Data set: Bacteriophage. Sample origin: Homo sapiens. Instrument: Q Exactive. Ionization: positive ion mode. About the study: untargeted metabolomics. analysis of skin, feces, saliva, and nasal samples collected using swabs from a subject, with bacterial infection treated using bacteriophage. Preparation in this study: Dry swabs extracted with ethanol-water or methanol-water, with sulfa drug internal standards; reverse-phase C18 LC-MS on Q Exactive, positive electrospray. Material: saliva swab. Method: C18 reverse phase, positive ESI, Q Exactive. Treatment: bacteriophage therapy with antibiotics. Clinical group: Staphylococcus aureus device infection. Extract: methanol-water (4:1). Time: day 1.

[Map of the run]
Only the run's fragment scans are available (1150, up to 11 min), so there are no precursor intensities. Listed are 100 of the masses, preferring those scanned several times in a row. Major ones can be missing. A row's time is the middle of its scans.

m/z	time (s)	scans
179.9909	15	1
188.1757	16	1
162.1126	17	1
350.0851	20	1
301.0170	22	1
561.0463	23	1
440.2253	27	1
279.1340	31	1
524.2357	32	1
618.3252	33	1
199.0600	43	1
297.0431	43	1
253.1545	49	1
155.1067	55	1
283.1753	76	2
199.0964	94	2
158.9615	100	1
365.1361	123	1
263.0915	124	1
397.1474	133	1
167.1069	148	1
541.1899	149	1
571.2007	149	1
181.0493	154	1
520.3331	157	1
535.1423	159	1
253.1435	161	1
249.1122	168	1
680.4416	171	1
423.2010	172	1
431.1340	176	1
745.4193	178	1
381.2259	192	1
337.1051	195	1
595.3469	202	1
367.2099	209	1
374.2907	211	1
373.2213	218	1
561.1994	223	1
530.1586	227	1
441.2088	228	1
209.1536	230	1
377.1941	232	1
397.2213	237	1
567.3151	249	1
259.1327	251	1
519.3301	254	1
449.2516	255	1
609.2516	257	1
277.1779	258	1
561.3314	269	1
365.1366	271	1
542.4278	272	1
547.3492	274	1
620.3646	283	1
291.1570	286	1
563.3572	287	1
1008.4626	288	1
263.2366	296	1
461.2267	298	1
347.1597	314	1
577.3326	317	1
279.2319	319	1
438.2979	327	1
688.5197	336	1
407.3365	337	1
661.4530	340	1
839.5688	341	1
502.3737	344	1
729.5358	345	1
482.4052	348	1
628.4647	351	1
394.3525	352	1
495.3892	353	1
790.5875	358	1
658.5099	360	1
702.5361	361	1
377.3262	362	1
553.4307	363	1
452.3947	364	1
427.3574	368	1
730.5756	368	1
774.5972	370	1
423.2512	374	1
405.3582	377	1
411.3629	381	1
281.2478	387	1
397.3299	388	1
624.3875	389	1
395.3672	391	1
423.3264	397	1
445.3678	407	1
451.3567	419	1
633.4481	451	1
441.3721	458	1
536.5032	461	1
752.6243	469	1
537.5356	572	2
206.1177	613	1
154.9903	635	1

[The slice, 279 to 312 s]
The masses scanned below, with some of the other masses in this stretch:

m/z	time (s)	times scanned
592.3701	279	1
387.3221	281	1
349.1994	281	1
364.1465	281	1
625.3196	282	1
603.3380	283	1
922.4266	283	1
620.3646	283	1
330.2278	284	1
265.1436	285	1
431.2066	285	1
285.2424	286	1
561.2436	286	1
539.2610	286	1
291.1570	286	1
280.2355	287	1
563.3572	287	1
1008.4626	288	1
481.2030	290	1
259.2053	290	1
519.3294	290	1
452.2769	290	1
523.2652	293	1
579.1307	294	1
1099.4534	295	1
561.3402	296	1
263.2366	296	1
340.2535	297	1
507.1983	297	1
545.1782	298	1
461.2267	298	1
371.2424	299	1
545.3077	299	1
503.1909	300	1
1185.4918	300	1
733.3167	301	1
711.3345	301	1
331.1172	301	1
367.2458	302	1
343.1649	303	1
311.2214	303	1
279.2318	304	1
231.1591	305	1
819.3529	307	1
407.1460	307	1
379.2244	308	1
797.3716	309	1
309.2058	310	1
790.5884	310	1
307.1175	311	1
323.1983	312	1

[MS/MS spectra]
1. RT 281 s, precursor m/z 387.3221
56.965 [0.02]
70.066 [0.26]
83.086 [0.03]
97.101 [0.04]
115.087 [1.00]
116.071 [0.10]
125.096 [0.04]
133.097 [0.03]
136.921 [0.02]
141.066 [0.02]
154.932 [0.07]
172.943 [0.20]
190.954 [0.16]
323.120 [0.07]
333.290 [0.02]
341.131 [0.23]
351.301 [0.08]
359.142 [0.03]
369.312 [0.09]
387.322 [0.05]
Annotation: Ion formula C21H43N2O4+; adduct and structure open.
Assigned peaks: 387.322: precursor | 369.312: C21H41N2O3+ (loss of H2O) | 351.301: C21H39N2O2+ (loss of 2 H2O) | 116.071: C5H10NO2+ | 115.087: C5H11N2O+ | 70.066: C4H8N+

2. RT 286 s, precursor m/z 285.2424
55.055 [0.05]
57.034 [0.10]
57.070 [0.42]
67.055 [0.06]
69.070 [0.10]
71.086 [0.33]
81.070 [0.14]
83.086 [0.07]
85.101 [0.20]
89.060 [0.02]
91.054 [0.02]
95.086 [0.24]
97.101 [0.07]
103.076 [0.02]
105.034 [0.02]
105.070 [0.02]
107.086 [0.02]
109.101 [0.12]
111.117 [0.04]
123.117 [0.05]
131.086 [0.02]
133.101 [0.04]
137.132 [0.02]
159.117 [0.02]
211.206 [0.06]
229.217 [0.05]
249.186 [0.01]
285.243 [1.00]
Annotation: Ion formula C17H33O3+; adduct and structure open.
Assigned peaks: 285.243: precursor | 229.217: C14H29O2+ (loss of C3H4O) | 211.206: C14H27O+ (loss of C3H6O2) | 137.132: C10H17+ | 133.101: C10H13+ | 131.086: C10H11+ | 123.117: C9H15+ | 111.117: C8H15+ | 109.101: C8H13+ | 107.086: C8H11+ | 105.070: C8H9+ | 103.076: C5H11O2+ | 97.101: C7H13+ | 95.086: C7H11+ | 85.101: C6H13+ | 83.086: C6H11+ | 81.070: C6H9+ | 71.086: C5H11+ | 69.070: C5H9+ | 67.055: C5H7+ | 57.070: C4H9+ | 57.034: C3H5O+ | 55.055: C4H7+

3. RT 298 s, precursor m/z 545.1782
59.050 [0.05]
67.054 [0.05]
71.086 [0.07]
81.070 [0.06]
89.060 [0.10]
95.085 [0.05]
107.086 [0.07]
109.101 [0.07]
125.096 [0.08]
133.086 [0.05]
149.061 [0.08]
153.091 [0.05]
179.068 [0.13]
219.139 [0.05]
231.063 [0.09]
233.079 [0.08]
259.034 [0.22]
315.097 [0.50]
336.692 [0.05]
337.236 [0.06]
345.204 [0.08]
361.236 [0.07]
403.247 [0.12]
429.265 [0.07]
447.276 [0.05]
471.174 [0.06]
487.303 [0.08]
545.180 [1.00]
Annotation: Tentative composition C27H33N2O6S2+. This spectrum alone may not be enough to confirm it.
Assigned peaks: 545.180: precursor | 315.097: C16H15N2O5+ | 259.034: C12H7N2O5+ | 219.139: C14H19O2+ | 153.091: C9H13O2+ | 149.061: C9H9O2+ | 125.096: C8H13O+ | 109.101: C8H13+ | 107.086: C8H11+ | 95.085: C7H11+ | 81.070: C6H9+ | 71.086: C5H11+ | 67.054: C5H7+ | 59.050: C3H7O+

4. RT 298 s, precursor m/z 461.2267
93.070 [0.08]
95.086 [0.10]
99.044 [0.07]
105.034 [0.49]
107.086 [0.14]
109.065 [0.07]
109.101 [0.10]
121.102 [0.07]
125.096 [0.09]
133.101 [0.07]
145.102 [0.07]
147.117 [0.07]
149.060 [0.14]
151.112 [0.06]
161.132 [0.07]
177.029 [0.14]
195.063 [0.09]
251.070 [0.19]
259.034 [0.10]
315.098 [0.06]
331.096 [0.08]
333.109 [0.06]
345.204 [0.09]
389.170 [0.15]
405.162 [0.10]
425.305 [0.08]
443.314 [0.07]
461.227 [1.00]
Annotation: Small ions: 161.132 C12H17+, 147.117 C11H15+, 145.102 C11H13+, 133.101 C10H13+, 125.096 C8H13O+, 121.102 C9H13+, 109.101 C8H13+, 109.065 C7H9O+, 107.086 C8H11+, 99.044 C5H7O2+, 95.086 C7H11+, 93.070 C7H9+.

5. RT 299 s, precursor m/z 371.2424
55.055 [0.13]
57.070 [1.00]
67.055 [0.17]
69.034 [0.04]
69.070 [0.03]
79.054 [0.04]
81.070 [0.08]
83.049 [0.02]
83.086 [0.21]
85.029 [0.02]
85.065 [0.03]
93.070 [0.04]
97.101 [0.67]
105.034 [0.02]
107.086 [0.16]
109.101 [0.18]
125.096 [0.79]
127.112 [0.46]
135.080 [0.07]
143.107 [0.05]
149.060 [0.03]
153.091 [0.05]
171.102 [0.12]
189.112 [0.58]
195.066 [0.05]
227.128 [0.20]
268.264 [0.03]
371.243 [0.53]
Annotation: Tentative composition C20H35O6+.
Assigned peaks: 371.243: precursor | 227.128: C12H19O4+ | 195.066: C10H11O4+ | 189.112: C9H17O4+ | 171.102: C9H15O3+ | 153.091: C9H13O2+ | 143.107: C8H15O2+ | 135.080: C9H11O+ | 127.112: C8H15O+ | 125.096: C8H13O+ | 109.101: C8H13+ | 107.086: C8H11+ | 97.101: C7H13+ | 83.086: C6H11+ | 81.070: C6H9+ | 79.054: C6H7+ | 67.055: C5H7+ | 57.070: C4H9+ | 55.055: C4H7+

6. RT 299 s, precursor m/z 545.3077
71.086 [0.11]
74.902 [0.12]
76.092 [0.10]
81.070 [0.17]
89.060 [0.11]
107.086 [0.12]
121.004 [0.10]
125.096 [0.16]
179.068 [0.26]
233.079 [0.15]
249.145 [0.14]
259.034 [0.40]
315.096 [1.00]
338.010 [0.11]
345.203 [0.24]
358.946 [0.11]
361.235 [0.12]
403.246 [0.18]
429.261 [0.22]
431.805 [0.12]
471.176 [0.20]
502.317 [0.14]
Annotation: Small ions: 125.096 C8H13O+, 107.086 C8H11+, 89.060 C4H9O2+, 81.070 C6H9+, 71.086 C5H11+.

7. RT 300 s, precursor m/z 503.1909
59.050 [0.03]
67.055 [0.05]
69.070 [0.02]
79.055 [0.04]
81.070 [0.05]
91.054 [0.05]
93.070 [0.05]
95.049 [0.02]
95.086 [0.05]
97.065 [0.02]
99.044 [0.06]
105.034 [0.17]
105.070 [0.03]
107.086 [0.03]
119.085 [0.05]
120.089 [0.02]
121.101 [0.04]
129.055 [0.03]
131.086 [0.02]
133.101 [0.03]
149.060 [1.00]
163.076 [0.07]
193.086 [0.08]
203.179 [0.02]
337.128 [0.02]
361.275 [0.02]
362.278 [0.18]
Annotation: Likely formula C26H30O10 ([M+H]+, ion C26H31O10+).
Possible structures for C26H30O10 [M+H]+ (probability): O=C(CCC(=O)OCCOCCOC(=O)c1ccccc1)OCCOCCOC(=O)c1ccccc1 (in silico) (0.16) | something else (0.84)
Assigned peaks: 193.086: C11H13O3+ | 163.076: C10H11O2+ | 149.060: C9H9O2+ | 119.085: C9H11+ | 105.034: C7H5O+ | 99.044: C5H7O2+ | 95.086: C7H11+ | 93.070: C7H9+ | 91.054: C7H7+ | 81.070: C6H9+ | 67.055: C5H7+

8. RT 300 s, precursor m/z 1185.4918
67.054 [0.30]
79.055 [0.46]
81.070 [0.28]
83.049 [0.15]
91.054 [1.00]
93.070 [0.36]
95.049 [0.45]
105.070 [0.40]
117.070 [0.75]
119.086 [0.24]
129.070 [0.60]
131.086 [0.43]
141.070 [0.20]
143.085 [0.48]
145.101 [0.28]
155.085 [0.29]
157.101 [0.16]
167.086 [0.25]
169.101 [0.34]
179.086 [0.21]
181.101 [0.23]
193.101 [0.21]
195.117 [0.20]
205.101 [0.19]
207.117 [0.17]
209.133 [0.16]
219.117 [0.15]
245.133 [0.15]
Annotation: Small ions: 169.101 C13H13+, 157.101 C12H13+, 155.085 C12H11+, 145.101 C11H13+, 143.085 C11H11+, 141.070 C11H9+, 131.086 C10H11+, 129.070 C10H9+, 119.086 C9H11+, 117.070 C9H9+, 105.070 C8H9+, 95.049 C6H7O+, 93.070 C7H9+, 91.054 C7H7+, 83.049 C5H7O+, 81.070 C6H9+, 79.055 C6H7+, 67.054 C5H7+.

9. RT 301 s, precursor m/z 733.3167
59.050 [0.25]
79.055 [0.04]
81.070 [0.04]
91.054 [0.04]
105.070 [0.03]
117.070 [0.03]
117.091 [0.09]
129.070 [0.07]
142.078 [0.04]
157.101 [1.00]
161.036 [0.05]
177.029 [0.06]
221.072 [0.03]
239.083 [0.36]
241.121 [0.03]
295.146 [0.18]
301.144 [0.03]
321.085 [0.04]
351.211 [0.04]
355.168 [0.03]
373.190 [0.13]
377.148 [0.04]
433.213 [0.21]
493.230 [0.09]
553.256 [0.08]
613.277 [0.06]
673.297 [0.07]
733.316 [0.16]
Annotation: Small ions: 157.101 C12H13+, 129.070 C10H9+, 59.050 C3H7O+.

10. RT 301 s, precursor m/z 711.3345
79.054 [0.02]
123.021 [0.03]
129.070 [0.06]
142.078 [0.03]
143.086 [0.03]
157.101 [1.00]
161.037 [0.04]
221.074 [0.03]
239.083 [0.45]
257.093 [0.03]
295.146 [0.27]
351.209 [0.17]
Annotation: Candidate ion formulas, none certain: C32H56O15P+ 0.23; C37H52NaO12+ 0.16. Small ions: 157.101 C12H13+, 129.070 C10H9+.

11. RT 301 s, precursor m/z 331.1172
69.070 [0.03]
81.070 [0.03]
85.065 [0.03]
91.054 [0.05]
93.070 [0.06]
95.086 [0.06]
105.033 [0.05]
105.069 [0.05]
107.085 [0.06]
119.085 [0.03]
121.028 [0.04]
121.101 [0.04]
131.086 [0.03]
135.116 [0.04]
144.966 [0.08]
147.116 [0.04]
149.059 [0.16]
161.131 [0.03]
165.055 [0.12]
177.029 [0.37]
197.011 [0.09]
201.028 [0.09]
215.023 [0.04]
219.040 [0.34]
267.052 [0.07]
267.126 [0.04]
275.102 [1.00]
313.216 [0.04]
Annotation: Tentative composition C18H19O6+. A better scan would help confirm this.

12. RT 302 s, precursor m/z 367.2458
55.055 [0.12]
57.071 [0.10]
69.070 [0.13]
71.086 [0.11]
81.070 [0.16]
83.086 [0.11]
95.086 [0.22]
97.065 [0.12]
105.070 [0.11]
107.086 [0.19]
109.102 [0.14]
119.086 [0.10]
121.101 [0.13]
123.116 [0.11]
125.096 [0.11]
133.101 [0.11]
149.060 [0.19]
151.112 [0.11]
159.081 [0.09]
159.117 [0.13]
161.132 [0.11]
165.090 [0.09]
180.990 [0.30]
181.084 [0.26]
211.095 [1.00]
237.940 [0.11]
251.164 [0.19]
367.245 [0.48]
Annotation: Likely formula C19H36O5 ([M+Na]+, ion C19H36NaO5+). A better scan would help confirm this.
Possible structures for C19H36O5 [M+Na]+ (probability): bempedoic acid, CC(C)(CCCCCC(O)CCCCCC(C)(C)C(=O)O)C(=O)O (0.12) | CCCCCCCCCC1OOC(CCCCCCCC(=O)O)O1 (in silico) (0.09) | something else (0.79)
Assigned peaks: 367.245: precursor | 211.095: C9H16NaO4+ | 181.084: C8H14NaO3+ | 165.090: C8H14NaO2+ | 161.132: C12H17+ | 159.117: C12H15+ | 159.081: C11H11O+ | 151.112: C10H15O+ | 149.060: C9H9O2+ | 133.101: C10H13+ | 125.096: C8H13O+ | 123.116: C9H15+ | 121.101: C9H13+ | 119.086: C9H11+ | 109.102: C8H13+ | 107.086: C8H11+ | 105.070: C8H9+ | 97.065: C6H9O+ | 95.086: C7H11+ | 83.086: C6H11+ | 81.070: C6H9+ | 71.086: C5H11+ | 69.070: C5H9+ | 57.071: C4H9+ | 55.055: C4H7+

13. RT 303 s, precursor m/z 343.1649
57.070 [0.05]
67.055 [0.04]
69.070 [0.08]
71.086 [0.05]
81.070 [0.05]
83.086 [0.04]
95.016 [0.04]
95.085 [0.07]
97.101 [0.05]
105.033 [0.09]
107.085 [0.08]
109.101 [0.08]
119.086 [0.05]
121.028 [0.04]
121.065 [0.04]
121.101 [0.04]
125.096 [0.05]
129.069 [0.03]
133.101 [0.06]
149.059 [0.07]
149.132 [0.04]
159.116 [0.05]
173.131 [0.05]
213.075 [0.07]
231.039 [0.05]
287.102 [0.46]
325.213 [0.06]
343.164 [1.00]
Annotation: Candidate ion formulas, none certain: C19H23N2O4+ 0.52. If right, neutral C19H22N2O4, [M+H]+. Under C19H23N2O4+: peaks explained: 287.102 C15H15N2O4+, 231.039 C11H7N2O4+, 159.116 C12H15+, 149.132 C11H17+, 149.059 C9H9O2+, 133.101 C10H13+, 129.069 C10H9+, 125.096 C8H13O+, 121.101 C9H13+, 121.065 C8H9O+, 121.028 C7H5O2+, 119.086 C9H11+, 109.101 C8H13+, 107.085 C8H11+, 105.033 C7H5O+, 97.101 C7H13+, 95.085 C7H11+, 83.086 C6H11+, 81.070 C6H9+, 71.086 C5H11+, 69.070 C5H9+, 67.055 C5H7+, 57.070 C4H9+. Losses from the precursor: C4H8 to 287.102.

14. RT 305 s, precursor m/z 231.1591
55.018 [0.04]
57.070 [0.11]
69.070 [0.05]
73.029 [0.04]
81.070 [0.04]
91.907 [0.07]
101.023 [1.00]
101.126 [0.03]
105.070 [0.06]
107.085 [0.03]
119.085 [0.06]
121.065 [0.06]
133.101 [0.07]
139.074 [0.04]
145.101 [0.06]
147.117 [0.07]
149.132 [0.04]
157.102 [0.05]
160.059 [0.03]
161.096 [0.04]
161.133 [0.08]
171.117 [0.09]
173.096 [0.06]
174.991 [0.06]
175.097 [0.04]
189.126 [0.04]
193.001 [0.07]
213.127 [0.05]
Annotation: [M+H]+ of C12H22O4; best candidate, uncertain: Dibutyl succinate, CCCCOC(=O)CCC(=O)OCCCC. Class: Fatty Acyls.
Possible structures for C12H22O4 [M+H]+ (probability): Dibutyl succinate, CCCCOC(=O)CCC(=O)OCCCC (0.55) | bis(2-methylpropyl) 2-methylpropanedioate, CC(C)COC(=O)C(C)C(=O)OCC(C)C (0.04) | something else (0.41)
Assigned peaks: 149.132: C11H17+ | 147.117: C11H15+ | 145.101: C11H13+ | 133.101: C10H13+ | 121.065: C8H9O+ | 119.085: C9H11+ | 105.070: C8H9+ | 101.023: C4H5O3+ | 81.070: C6H9+ | 73.029: C3H5O2+ | 69.070: C5H9+ | 57.070: C4H9+ | 55.018: C3H3O+

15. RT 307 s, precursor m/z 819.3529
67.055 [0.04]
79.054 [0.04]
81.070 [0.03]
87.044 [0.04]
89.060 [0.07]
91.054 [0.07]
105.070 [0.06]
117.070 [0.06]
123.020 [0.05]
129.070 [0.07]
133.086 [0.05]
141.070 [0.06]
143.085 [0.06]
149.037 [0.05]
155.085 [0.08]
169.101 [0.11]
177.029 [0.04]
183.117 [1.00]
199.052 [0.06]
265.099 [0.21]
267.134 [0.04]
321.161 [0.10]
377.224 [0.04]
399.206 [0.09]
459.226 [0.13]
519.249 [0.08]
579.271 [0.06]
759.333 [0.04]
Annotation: Small ions: 169.101 C13H13+, 155.085 C12H11+, 143.085 C11H11+, 141.070 C11H9+, 133.086 C6H13O3+, 129.070 C10H9+, 117.070 C9H9+, 105.070 C8H9+, 91.054 C7H7+, 89.060 C4H9O2+.

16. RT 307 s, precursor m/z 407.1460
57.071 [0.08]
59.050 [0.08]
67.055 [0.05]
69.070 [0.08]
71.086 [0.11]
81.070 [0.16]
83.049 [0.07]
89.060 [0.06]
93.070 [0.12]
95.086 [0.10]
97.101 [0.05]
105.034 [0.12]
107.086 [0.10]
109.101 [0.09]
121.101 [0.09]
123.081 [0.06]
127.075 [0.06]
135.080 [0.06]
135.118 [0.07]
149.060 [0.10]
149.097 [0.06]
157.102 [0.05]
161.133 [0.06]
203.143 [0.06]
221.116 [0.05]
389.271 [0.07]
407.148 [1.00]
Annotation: Tentative composition C22H24NaO6+.
Assigned peaks: 407.148: precursor | 203.143: C14H19O+ | 161.133: C12H17+ | 157.102: C12H13+ | 149.097: C10H13O+ | 149.060: C9H9O2+ | 135.080: C9H11O+ | 127.075: C7H11O2+ | 123.081: C8H11O+ | 121.101: C9H13+ | 109.101: C8H13+ | 107.086: C8H11+ | 105.034: C7H5O+ | 97.101: C7H13+ | 95.086: C7H11+ | 93.070: C7H9+ | 83.049: C5H7O+ | 81.070: C6H9+ | 71.086: C5H11+ | 69.070: C5H9+ | 67.055: C5H7+ | 59.050: C3H7O+ | 57.071: C4H9+

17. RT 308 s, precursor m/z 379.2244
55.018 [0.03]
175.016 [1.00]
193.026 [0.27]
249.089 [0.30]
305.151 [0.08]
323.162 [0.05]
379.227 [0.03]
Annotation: Candidate ion formulas, none certain: C18H36O6P+ 0.68; C23H32NaO3+ 0.12. If right, neutral C18H35O6P, [M+H]+. Under C18H36O6P+: fragment formulas: 323.162 C14H28O6P+, 305.151 C14H26O5P+, 249.089 C10H18O5P+, 193.026 C6H10O5P+, 175.016 C6H8O4P+.

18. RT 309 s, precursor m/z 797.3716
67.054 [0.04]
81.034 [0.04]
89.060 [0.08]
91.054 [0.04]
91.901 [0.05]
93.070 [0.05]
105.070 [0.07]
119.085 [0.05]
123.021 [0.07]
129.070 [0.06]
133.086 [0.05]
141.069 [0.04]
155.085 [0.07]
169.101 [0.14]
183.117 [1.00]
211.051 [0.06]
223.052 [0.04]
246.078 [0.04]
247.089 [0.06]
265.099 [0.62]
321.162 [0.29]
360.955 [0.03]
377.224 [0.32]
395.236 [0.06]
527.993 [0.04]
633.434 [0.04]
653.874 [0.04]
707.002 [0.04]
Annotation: Small ions: 169.101 C13H13+, 155.085 C12H11+, 133.086 C6H13O3+, 129.070 C10H9+, 119.085 C9H11+, 105.070 C8H9+, 89.060 C4H9O2+.

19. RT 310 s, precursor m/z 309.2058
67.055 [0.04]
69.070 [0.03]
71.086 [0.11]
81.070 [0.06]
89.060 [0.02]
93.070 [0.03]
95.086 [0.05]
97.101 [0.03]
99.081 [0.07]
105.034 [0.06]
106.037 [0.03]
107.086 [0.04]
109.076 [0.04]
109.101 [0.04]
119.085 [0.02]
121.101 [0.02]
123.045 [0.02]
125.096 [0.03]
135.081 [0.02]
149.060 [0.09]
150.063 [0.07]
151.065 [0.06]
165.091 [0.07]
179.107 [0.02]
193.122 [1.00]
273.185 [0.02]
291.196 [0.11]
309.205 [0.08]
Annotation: Tentatively the lipid FA 18:4;O2 (C18H28O4, [M+H]+).
Assigned peaks: 309.205: precursor | 291.196: C18H27O3+ (loss of H2O) | 193.122: C12H17O2+ | 165.091: C10H13O2+ | 149.060: C9H9O2+ | 109.101: C8H13+ | 105.034: C7H5O+ | 99.081: C6H11O+ | 95.086: C7H11+ | 81.070: C6H9+ | 71.086: C5H11+ | 67.055: C5H7+

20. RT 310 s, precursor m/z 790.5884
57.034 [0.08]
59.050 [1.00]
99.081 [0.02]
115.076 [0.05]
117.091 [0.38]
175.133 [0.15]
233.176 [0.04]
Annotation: Likely CC(O)COC(C)COC(C)COC(C)COC(C)COC(C)COC(C)COC(C)COC(C)COC(C)COC(C)COC(C)COC(C)CO (C39H80O14, [M+NH4]+).
Possible structures for C39H80O14 [M+NH4]+ (probability): CC(O)COC(C)COC(C)COC(C)COC(C)COC(C)COC(C)COC(C)COC(C)COC(C)COC(C)COC(C)COC(C)CO (0.77) | something else (0.23)
Assigned peaks: 175.133: C9H19O3+ | 117.091: C6H13O2+ | 115.076: C6H11O2+ | 59.050: C3H7O+ | 57.034: C3H5O+

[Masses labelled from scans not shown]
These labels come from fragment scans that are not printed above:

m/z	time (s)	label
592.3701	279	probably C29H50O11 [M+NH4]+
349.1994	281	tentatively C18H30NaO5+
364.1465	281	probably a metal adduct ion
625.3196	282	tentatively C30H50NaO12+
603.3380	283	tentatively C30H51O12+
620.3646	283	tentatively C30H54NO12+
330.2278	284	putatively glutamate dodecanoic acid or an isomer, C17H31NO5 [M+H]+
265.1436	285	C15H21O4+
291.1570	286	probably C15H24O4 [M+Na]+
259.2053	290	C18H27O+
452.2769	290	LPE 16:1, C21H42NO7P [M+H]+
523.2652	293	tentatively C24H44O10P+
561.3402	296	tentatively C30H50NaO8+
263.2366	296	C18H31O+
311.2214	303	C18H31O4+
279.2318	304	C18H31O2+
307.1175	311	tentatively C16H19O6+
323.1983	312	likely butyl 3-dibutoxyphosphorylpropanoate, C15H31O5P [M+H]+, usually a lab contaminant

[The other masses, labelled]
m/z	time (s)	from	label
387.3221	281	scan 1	C21H43N2O4+
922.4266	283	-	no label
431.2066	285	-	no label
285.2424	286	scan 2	C17H33O3+
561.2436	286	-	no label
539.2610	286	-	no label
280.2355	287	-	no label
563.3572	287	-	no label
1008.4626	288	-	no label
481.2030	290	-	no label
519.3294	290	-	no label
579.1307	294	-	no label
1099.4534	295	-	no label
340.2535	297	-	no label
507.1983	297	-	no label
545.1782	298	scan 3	tentatively C27H33N2O6S2+
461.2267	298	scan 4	no label
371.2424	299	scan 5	tentatively C20H35O6+
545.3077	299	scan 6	no label
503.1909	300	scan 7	probably C26H30O10 [M+H]+
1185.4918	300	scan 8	no label
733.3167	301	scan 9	no label
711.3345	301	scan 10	no label
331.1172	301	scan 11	tentatively C18H19O6+
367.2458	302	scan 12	probably C19H36O5 [M+Na]+
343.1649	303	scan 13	no label
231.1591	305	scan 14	tentatively Dibutyl succinate, C12H22O4 [M+H]+, usually a lab contaminant
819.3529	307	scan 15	no label
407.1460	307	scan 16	tentatively C22H24NaO6+
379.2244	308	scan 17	no label
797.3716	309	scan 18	no label
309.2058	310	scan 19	tentatively FA 18:4;O2, C18H28O4 [M+H]+
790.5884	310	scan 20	likely CC(O)COC(C)COC(C)COC(C)COC(C)COC(C)COC(C)COC(C)COC(C)COC(C)COC(C)COC(C)COC(C)CO, C39H80O14 [M+NH4]+, usually a lab contaminant